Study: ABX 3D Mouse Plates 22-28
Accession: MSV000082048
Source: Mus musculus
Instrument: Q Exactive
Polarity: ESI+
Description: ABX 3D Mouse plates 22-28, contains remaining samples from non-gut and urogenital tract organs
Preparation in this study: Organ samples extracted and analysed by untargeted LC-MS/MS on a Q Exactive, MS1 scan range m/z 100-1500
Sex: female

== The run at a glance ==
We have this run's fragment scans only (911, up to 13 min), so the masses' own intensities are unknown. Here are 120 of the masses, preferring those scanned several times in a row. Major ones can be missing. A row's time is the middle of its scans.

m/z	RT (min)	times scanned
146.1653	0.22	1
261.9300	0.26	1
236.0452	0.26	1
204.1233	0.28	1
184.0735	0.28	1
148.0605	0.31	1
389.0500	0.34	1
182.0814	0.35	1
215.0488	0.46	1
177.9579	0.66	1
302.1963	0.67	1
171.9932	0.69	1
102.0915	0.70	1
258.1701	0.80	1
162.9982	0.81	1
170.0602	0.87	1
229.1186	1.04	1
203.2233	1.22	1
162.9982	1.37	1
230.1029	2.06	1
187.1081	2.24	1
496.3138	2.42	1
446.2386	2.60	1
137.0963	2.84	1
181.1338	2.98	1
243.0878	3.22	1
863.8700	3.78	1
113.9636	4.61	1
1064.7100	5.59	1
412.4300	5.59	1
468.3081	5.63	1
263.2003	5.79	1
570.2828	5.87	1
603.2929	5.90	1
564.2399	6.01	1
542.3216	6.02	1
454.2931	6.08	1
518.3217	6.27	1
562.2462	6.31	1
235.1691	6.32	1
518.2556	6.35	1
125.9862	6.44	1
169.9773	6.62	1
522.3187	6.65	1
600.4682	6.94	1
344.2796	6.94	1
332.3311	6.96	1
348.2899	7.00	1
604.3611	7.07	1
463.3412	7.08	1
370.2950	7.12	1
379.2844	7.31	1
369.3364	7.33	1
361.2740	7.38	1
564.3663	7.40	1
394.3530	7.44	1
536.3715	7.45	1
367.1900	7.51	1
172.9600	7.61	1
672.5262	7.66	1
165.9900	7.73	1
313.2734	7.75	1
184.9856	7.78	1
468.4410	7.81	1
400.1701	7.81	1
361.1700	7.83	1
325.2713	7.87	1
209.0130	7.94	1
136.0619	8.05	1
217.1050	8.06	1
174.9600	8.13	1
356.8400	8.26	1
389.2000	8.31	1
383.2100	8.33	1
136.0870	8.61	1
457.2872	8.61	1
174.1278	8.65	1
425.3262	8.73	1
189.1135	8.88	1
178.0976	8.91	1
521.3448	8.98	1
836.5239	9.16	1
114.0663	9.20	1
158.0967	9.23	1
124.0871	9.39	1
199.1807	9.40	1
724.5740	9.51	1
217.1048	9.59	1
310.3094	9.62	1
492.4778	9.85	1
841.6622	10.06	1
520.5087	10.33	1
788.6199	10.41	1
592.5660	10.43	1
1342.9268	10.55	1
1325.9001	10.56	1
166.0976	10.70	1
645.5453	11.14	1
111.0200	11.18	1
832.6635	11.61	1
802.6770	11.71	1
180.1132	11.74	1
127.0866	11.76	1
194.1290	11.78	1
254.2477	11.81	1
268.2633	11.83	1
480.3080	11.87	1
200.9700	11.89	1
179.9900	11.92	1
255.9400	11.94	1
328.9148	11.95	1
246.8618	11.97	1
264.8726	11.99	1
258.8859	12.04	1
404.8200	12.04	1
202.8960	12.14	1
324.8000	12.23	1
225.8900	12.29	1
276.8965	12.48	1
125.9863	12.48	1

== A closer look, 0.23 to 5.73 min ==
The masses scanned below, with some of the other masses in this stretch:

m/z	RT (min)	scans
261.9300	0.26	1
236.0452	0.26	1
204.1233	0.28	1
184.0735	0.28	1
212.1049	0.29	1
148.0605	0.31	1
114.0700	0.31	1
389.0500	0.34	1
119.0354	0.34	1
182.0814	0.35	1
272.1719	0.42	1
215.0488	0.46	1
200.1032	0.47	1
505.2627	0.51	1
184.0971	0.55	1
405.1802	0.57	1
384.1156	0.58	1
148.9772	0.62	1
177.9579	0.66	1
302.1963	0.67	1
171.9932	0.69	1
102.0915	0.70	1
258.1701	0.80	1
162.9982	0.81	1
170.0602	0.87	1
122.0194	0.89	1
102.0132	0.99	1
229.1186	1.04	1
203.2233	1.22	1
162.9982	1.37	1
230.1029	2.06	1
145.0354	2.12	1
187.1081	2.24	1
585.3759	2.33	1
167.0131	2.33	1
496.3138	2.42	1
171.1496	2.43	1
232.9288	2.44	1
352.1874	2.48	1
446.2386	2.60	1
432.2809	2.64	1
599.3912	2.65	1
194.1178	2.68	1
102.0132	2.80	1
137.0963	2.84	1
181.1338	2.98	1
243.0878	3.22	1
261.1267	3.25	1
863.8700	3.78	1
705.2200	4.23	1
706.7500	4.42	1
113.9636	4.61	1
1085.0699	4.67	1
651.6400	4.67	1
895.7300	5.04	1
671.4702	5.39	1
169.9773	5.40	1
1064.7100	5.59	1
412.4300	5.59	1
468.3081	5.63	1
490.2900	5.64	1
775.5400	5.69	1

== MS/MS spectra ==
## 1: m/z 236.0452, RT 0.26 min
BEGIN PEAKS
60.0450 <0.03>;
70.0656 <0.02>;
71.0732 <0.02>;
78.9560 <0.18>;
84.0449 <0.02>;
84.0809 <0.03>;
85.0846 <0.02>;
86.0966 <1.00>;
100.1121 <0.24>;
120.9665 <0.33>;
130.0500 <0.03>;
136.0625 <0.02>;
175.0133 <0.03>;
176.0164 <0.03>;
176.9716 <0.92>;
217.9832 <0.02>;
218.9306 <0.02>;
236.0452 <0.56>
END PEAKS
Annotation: Composition C6H16KNO4P+; not identified further. Another ion of the same compound would help confirm this. (p = 0.93).
Assigned peaks: 86.0966 = C5H12N+; 100.1121 = C6H14N+; 176.9716 = C3H7KO4P+ (C3H9N lost); 236.0452 = C6H16KNO4P+ (precursor)

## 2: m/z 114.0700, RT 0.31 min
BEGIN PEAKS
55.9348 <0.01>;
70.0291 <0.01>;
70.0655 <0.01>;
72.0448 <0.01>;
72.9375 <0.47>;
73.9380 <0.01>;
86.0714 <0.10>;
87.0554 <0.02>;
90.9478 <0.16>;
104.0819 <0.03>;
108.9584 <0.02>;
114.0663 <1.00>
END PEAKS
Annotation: No confident formula. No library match.

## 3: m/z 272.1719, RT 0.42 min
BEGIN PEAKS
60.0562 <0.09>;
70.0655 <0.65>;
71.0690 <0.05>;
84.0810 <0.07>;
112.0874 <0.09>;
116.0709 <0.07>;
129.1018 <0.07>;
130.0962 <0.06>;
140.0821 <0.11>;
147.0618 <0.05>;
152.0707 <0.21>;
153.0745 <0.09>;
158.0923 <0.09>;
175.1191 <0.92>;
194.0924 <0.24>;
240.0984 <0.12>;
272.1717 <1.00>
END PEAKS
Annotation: Ion C11H22N5O3+, likely [M+H]+ of C11H21N5O3; structure open. (p = 0.98). Likely class: Carboxylic acids and derivatives.
Assigned peaks: 70.0655 = C4H8N+; 84.0810 = C5H10N+; 112.0874 = C5H10N3+; 116.0709 = C5H10NO2+; 129.1018 = C6H13N2O+; 140.0821 = C6H10N3O+; 152.0707 = C8H10NO2+; 158.0923 = C6H12N3O2+; 175.1191 = C6H15N4O2+ (C5H7NO lost); 194.0924 = C9H12N3O2+; 272.1717 = C11H22N5O3+ (precursor)
Ranked candidates for C11H21N5O3 [M+H]+: Prolylarginine, N=C(N)NCCCC(NC(=O)C1CCCN1)C(=O)O (0.06); NC(N)=NCCCC(N)C(=O)N1CCCC1C(=O)O (0.05); something else (0.89)

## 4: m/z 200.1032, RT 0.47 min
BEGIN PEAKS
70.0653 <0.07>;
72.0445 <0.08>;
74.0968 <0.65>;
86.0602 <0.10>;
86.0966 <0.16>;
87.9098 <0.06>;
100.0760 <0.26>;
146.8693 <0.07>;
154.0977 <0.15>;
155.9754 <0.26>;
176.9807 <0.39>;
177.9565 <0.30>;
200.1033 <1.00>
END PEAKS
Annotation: Composition C8H14N3O3+; not identified further. May be an in-source fragment. (p = 0.90).
Assigned peaks: 70.0653 = C4H8N+; 72.0445 = C3H6NO+; 74.0968 = C4H12N+; 86.0602 = C4H8NO+; 86.0966 = C5H12N+; 100.0760 = C5H10NO+; 154.0977 = C7H12N3O+ (CH2O2 lost); 200.1033 = C8H14N3O3+ (precursor)

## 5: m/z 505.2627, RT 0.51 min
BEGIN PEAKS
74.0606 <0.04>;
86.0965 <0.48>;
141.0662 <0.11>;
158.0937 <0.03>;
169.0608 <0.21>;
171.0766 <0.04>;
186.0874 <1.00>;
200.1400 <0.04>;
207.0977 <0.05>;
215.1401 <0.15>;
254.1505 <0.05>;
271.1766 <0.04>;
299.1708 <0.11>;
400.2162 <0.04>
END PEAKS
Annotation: Ion C20H37N6O9+, likely [M+H]+ of C20H36N6O9; structure open. (p = 0.98). Likely class: Carboxylic acids and derivatives.
Assigned peaks: 74.0606 = C3H8NO+; 86.0965 = C5H12N+; 141.0662 = C6H9N2O2+; 169.0608 = C7H9N2O3+; 186.0874 = C7H12N3O3+; 200.1400 = C9H18N3O2+; 207.0977 = C7H15N2O5+; 215.1401 = C10H19N2O3+; 254.1505 = C12H20N3O3+; 271.1766 = C12H23N4O3+

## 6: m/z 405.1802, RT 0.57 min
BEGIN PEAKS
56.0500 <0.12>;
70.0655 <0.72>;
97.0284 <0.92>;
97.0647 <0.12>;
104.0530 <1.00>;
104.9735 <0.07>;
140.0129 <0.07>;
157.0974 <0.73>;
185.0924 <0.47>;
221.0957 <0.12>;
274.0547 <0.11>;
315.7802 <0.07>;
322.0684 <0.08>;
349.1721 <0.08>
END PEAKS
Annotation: Ion C16H29N4O6S+, likely [M+H]+ of C16H28N4O6S; structure open. (p = 0.98). Likely class: Polypeptides.
Assigned peaks: 56.0500 = C3H6N+; 70.0655 = C4H8N+; 97.0284 = C5H5O2+; 97.0647 = C6H9O+; 104.0530 = C4H10NS+; 157.0974 = C7H13N2O2+; 185.0924 = C8H13N2O3+
Ranked candidates for C16H28N4O6S [M+H]+: CSCCC(NC(=O)C1CCCN1C(=O)C(N)CO)C(=O)NC(C)C(=O)O (in silico) (0.22); something else (0.78)

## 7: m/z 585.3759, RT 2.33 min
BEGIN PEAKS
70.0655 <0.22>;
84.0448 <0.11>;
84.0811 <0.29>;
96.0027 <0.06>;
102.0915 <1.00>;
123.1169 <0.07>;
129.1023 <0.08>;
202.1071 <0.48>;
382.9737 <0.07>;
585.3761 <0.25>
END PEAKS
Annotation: Low-mass fragments fit 129.1023 C6H13N2O+, 123.1169 C9H15+, 102.0915 C5H12NO+, 84.0811 C5H10N+, 84.0448 C4H6NO+, 70.0655 C4H8N+. Formula candidates: C30H53N2O9+ 0.38. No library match.

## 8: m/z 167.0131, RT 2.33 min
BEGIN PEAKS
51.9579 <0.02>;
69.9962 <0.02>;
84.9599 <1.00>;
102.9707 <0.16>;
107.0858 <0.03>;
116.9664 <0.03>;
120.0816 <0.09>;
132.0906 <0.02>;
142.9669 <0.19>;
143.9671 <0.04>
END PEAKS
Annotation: Likely calcium adduct ion: CaC5H7N2O2+. (p = 0.86)

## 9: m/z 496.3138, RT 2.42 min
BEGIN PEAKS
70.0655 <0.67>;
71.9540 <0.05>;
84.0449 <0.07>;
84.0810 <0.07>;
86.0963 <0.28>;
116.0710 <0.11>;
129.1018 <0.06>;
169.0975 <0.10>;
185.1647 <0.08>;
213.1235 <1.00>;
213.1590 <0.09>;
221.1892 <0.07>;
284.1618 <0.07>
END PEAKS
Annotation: Ion C24H42N5O6+, likely [M+H]+ of C24H41N5O6; structure open. (p = 0.98). Likely class: Polypeptides.
Assigned peaks: 70.0655 = C4H8N+; 84.0449 = C4H6NO+; 84.0810 = C5H10N+; 86.0963 = C5H12N+; 116.0710 = C5H10NO2+; 129.1018 = C6H13N2O+; 169.0975 = C8H13N2O2+; 185.1647 = C10H21N2O+; 213.1235 = C10H17N2O3+; 284.1618 = C13H22N3O4+

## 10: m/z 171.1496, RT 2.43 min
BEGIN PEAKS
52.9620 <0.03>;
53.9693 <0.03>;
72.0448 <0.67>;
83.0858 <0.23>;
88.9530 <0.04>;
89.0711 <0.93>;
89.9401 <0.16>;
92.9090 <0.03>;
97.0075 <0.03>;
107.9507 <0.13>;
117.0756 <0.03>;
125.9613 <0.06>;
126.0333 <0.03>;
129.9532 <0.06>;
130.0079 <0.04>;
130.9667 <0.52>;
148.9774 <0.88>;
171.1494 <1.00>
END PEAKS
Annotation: Tentatively 3-Cyclohexyl-1,1-dimethylurea, CN(C)C(=O)NC1CCCCC1 (C9H18N2O, [M+H]+). (p = 0.60).
Assigned peaks: 72.0448 = C3H6NO+ (C6H13N lost); 83.0858 = C6H11+ (C3H8N2O lost); 89.0711 = C3H9N2O+ (C6H10 lost); 171.1494 = C9H19N2O+ (precursor)
Ranked candidates for C9H18N2O [M+H]+: 3-Cyclohexyl-1,1-dimethylurea, CN(C)C(=O)NC1CCCCC1 (0.60); something else (0.40)

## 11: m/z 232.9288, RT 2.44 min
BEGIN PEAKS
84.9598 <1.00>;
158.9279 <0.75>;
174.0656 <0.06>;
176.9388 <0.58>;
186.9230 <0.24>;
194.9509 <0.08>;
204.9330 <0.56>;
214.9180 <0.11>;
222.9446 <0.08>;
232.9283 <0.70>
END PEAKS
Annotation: Reads as inorganic or metal-containing ion. (p = 0.80)

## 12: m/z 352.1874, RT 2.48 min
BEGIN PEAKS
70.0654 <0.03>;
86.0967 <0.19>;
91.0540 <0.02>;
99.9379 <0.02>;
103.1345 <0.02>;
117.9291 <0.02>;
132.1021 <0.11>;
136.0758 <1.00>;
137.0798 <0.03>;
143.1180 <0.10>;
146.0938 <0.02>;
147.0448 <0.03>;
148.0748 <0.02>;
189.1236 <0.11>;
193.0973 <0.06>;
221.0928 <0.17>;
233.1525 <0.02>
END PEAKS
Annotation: Tentatively Tyr-Gly-Leu, CC(C)CC(NC(=O)CNC(=O)C(N)Cc1ccc(O)cc1)C(=O)O or a related isomer (C17H25N3O5, [M+H]+). (p = 0.52).
Assigned peaks: 86.0967 = C5H12N+; 132.1021 = C6H14NO2+; 136.0758 = C8H10NO+; 143.1180 = C7H15N2O+; 189.1236 = C8H17N2O3+; 193.0973 = C10H13N2O2+; 221.0928 = C11H13N2O3+
Ranked candidates for C17H25N3O5 [M+H]+: Tyr-Gly-Leu, CC(C)CC(NC(=O)CNC(=O)C(N)Cc1ccc(O)cc1)C(=O)O (0.24); Tyr-Gly-Ile, CCC(C)C(NC(=O)CNC(=O)C(N)Cc1ccc(O)cc1)C(=O)O (0.07); something else (0.69)

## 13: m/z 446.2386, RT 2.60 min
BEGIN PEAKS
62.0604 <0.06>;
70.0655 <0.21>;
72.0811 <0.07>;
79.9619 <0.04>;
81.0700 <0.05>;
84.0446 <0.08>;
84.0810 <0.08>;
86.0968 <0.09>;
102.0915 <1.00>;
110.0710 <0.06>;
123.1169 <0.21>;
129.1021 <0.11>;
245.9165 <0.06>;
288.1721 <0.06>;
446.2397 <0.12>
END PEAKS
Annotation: Low-mass fragments fit 123.1169 C9H15+, 110.0710 C5H8N3+, 102.0915 C5H12NO+, 86.0968 C5H12N+, 84.0810 C5H10N+, 84.0446 C4H6NO+, 81.0700 C6H9+, 72.0811 C4H10N+, 70.0655 C4H8N+, 62.0604 C2H8NO+. No confident formula. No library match.

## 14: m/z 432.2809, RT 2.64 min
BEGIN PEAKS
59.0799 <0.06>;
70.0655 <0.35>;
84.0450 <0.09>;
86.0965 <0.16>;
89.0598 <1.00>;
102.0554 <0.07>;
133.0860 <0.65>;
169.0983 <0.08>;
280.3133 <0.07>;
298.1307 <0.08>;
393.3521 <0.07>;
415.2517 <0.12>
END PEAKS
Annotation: Composition C18H42NO10+; not identified further. (p = 1.00). Likely class: Organooxygen compounds.
Assigned peaks: 89.0598 = C4H9O2+; 133.0860 = C6H13O3+

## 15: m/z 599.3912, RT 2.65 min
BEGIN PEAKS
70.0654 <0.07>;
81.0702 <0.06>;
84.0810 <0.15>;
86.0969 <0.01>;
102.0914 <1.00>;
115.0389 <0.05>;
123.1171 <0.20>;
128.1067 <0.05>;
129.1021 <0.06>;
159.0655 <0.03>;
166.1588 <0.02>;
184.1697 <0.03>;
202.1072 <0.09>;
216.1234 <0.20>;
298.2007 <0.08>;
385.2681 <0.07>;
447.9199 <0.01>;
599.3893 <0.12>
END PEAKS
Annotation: Ion formula probably C27H51N8O7+. This scan alone may not settle the call. (p = 0.51).
Assigned peaks: 70.0654 = C4H8N+; 81.0702 = C6H9+; 84.0810 = C5H10N+; 102.0914 = C5H12NO+; 115.0389 = C5H7O3+; 123.1171 = C9H15+; 128.1067 = C7H14NO+; 129.1021 = C6H13N2O+; 202.1072 = C9H16NO4+; 216.1234 = C10H18NO4+; 298.2007 = C16H28NO4+; 385.2681 = C16H33N8O3+; 599.3893 = C27H51N8O7+ (precursor)

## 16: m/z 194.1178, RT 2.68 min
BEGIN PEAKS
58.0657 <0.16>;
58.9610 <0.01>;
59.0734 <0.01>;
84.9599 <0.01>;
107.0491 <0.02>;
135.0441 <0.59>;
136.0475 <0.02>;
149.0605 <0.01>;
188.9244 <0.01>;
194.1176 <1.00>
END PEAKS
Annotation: Tentatively (4-carboxyphenyl)methyl-trimethylazanium, C[N+](C)(C)Cc1ccc(C(=O)O)cc1 (C11H16NO2, [M]+). (p = 0.58).
Assigned peaks: 58.0657 = C3H8N+; 107.0491 = C7H7O+ (C4H9NO lost); 135.0441 = C8H7O2+ (C3H9N lost); 194.1176 = C11H16NO2+ (precursor)
Ranked candidates for C11H16NO2 [M]+: (4-carboxyphenyl)methyl-trimethylazanium, C[N+](C)(C)Cc1ccc(C(=O)O)cc1 (0.58); (3-carboxyphenyl)methyl-trimethylazanium, C[N+](C)(C)Cc1cccc(C(=O)O)c1 (0.06); something else (0.36)

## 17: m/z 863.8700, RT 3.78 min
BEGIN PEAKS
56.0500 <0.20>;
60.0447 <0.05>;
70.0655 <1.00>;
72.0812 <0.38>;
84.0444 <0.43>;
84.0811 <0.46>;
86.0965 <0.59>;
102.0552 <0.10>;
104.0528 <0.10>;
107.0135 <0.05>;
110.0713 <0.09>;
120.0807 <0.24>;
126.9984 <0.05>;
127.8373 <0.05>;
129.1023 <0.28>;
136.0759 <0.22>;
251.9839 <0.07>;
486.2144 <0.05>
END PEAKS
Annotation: Low-mass fragments fit 136.0759 C8H10NO+, 129.1023 C6H13N2O+, 120.0807 C8H10N+, 110.0713 C5H8N3+, 102.0552 C4H8NO2+, 86.0965 C5H12N+, 84.0811 C5H10N+, 84.0444 C4H6NO+, 72.0812 C4H10N+, 70.0655 C4H8N+, 60.0447 C2H6NO+, 56.0500 C3H6N+. No confident formula. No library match.

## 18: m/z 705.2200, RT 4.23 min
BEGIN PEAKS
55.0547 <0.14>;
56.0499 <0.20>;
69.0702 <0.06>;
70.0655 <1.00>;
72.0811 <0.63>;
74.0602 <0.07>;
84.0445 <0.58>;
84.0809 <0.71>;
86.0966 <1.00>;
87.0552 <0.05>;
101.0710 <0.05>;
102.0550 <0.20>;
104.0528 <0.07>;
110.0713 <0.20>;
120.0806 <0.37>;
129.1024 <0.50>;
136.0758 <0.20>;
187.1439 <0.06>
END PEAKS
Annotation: Low-mass fragments fit 136.0758 C8H10NO+, 129.1024 C6H13N2O+, 120.0806 C8H10N+, 110.0713 C5H8N3+, 102.0550 C4H8NO2+, 101.0710 C4H9N2O+, 87.0552 C3H7N2O+, 86.0966 C5H12N+, 84.0809 C5H10N+, 84.0445 C4H6NO+, 74.0602 C3H8NO+, 72.0811 C4H10N+, 70.0655 C4H8N+, 69.0702 C5H9+, 56.0499 C3H6N+, 55.0547 C4H7+. No confident formula. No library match.

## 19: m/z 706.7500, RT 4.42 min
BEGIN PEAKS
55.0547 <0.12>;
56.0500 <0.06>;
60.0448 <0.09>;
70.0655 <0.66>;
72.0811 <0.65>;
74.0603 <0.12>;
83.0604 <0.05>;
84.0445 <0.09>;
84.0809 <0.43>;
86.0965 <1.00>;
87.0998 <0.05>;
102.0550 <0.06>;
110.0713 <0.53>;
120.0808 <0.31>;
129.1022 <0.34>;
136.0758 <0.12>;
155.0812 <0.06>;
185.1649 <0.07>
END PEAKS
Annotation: Low-mass fragments fit 136.0758 C8H10NO+, 129.1022 C6H13N2O+, 120.0808 C8H10N+, 110.0713 C5H8N3+, 102.0550 C4H8NO2+, 86.0965 C5H12N+, 84.0809 C5H10N+, 84.0445 C4H6NO+, 83.0604 C4H7N2+, 74.0603 C3H8NO+, 72.0811 C4H10N+, 70.0655 C4H8N+, 60.0448 C2H6NO+, 56.0500 C3H6N+, 55.0547 C4H7+. No confident formula. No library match.

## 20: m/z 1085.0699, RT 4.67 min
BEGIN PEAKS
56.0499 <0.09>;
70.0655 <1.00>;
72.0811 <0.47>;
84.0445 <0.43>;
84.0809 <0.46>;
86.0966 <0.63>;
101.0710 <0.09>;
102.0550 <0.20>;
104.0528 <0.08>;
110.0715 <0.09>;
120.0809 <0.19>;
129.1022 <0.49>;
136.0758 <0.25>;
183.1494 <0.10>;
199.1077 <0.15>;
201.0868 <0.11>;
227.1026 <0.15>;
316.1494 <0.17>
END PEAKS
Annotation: Low-mass fragments fit 136.0758 C8H10NO+, 120.0809 C8H10N+, 110.0715 C5H8N3+, 102.0550 C4H8NO2+, 101.0710 C4H9N2O+, 86.0966 C5H12N+, 84.0809 C5H10N+, 84.0445 C4H6NO+, 72.0811 C4H10N+, 70.0655 C4H8N+, 56.0499 C3H6N+. No confident formula. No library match.

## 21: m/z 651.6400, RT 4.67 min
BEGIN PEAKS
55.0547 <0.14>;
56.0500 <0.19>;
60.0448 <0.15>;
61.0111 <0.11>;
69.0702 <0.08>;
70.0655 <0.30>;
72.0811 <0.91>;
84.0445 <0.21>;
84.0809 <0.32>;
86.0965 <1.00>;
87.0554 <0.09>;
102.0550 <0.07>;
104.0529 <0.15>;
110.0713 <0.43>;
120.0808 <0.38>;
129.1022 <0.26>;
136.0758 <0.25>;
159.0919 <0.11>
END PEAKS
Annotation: Low-mass fragments fit 159.0919 C10H11N2+, 136.0758 C8H10NO+, 129.1022 C6H13N2O+, 120.0808 C8H10N+, 110.0713 C5H8N3+, 102.0550 C4H8NO2+, 87.0554 C3H7N2O+, 86.0965 C5H12N+, 84.0809 C5H10N+, 84.0445 C4H6NO+, 72.0811 C4H10N+, 70.0655 C4H8N+, 69.0702 C5H9+, 60.0448 C2H6NO+, 56.0500 C3H6N+, 55.0547 C4H7+. No confident formula. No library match.

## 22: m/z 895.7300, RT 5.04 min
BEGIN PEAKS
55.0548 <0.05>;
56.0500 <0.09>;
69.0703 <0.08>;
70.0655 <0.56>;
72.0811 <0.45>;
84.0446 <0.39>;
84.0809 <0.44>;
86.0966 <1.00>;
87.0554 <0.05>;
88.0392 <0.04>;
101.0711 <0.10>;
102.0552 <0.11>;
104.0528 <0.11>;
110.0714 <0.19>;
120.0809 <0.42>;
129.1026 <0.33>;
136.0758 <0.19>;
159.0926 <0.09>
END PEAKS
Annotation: Low-mass fragments fit 136.0758 C8H10NO+, 129.1026 C6H13N2O+, 120.0809 C8H10N+, 110.0714 C5H8N3+, 102.0552 C4H8NO2+, 101.0711 C4H9N2O+, 86.0966 C5H12N+, 84.0809 C5H10N+, 84.0446 C4H6NO+, 72.0811 C4H10N+, 70.0655 C4H8N+, 69.0703 C5H9+, 56.0500 C3H6N+, 55.0548 C4H7+. No confident formula. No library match.

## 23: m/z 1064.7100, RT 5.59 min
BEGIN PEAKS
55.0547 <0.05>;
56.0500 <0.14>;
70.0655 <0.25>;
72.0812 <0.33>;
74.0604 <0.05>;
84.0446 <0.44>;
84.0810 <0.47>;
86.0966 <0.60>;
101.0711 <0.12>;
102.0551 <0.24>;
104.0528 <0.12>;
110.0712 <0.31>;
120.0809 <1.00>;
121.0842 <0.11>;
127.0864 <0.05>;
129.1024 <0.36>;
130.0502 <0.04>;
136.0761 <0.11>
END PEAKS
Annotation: Low-mass fragments fit 136.0761 C8H10NO+, 129.1024 C6H13N2O+, 120.0809 C8H10N+, 110.0712 C5H8N3+, 102.0551 C4H8NO2+, 101.0711 C4H9N2O+, 86.0966 C5H12N+, 84.0810 C5H10N+, 84.0446 C4H6NO+, 72.0812 C4H10N+, 70.0655 C4H8N+, 56.0500 C3H6N+. No confident formula. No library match.

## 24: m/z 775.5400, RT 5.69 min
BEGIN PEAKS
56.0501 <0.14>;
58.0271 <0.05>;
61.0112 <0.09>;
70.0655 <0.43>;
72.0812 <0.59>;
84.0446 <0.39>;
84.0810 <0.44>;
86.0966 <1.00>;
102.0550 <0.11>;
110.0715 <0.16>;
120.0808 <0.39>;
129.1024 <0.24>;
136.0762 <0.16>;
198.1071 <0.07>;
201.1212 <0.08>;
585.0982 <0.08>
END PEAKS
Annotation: Low-mass fragments fit 136.0762 C8H10NO+, 129.1024 C6H13N2O+, 120.0808 C8H10N+, 110.0715 C5H8N3+, 102.0550 C4H8NO2+, 86.0966 C5H12N+, 84.0810 C5H10N+, 84.0446 C4H6NO+, 72.0812 C4H10N+, 70.0655 C4H8N+, 56.0501 C3H6N+. No confident formula. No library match.

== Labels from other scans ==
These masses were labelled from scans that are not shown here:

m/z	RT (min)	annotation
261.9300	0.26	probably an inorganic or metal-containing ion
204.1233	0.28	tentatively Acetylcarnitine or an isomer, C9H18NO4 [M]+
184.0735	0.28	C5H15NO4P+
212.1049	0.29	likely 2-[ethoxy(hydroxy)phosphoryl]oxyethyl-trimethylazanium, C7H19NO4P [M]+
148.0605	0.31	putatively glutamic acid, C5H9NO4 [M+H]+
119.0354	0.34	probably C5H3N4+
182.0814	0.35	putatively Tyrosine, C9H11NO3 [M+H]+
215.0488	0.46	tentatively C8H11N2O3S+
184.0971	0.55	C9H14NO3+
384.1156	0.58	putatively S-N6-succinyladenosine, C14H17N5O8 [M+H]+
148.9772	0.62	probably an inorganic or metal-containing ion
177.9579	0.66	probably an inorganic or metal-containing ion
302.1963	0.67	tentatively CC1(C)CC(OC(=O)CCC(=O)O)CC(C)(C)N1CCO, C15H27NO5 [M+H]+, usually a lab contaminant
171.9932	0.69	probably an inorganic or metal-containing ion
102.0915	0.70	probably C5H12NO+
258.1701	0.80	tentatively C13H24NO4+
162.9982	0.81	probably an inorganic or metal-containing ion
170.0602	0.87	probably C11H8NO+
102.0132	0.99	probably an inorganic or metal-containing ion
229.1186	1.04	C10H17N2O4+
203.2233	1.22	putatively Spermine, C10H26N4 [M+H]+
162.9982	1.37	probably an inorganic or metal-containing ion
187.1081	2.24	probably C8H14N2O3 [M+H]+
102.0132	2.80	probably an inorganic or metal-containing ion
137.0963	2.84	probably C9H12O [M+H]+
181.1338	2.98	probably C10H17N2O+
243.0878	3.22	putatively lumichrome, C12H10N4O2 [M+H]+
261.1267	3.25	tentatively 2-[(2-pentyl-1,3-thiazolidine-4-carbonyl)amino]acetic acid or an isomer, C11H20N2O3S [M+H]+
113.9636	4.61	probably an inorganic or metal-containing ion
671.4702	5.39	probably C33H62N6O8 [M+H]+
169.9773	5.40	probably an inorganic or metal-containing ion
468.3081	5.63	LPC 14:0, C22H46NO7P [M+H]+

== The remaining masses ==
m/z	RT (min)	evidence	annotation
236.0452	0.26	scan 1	probably C6H16KNO4P+
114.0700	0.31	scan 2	unknown
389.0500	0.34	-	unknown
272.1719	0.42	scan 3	probably C11H21N5O3 [M+H]+
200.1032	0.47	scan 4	probably C8H14N3O3+
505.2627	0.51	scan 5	probably C20H36N6O9 [M+H]+
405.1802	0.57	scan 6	probably C16H28N4O6S [M+H]+
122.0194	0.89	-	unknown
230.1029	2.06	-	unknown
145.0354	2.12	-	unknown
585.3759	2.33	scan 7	unknown
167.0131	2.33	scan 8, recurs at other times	probably a calcium adduct ion (perhaps background, or a peak's tail)
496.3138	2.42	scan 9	probably C24H41N5O6 [M+H]+
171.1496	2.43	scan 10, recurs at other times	tentatively 3-Cyclohexyl-1,1-dimethylurea, C9H18N2O [M+H]+ (perhaps background, or a peak's tail)
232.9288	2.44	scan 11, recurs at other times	probably an inorganic or metal-containing ion (perhaps background, or a peak's tail)
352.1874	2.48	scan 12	tentatively Tyr-Gly-Leu or an isomer, C17H25N3O5 [M+H]+
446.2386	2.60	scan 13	unknown
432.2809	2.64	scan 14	C18H42NO10+
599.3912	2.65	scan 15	tentatively C27H51N8O7+
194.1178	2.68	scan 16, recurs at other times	tentatively (4-carboxyphenyl)methyl-trimethylazanium, C11H16NO2 [M]+, usually a lab contaminant (perhaps background, or a peak's tail)
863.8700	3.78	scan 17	unknown
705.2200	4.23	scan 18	unknown
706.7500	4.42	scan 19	unknown
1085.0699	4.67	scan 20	unknown
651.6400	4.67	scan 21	unknown
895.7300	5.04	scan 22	unknown
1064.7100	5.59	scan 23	unknown
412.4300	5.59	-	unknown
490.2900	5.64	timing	probably [M+Na]+ of the molecule that gives 468.3081 (LPC 14:0)
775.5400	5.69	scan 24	unknown

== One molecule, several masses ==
- At 5.63 min, 2 masses probably come from one molecule, LPC 14:0 (C22H46NO7P): 468.3081 [M+H]+ and 490.2900 [M+Na]+.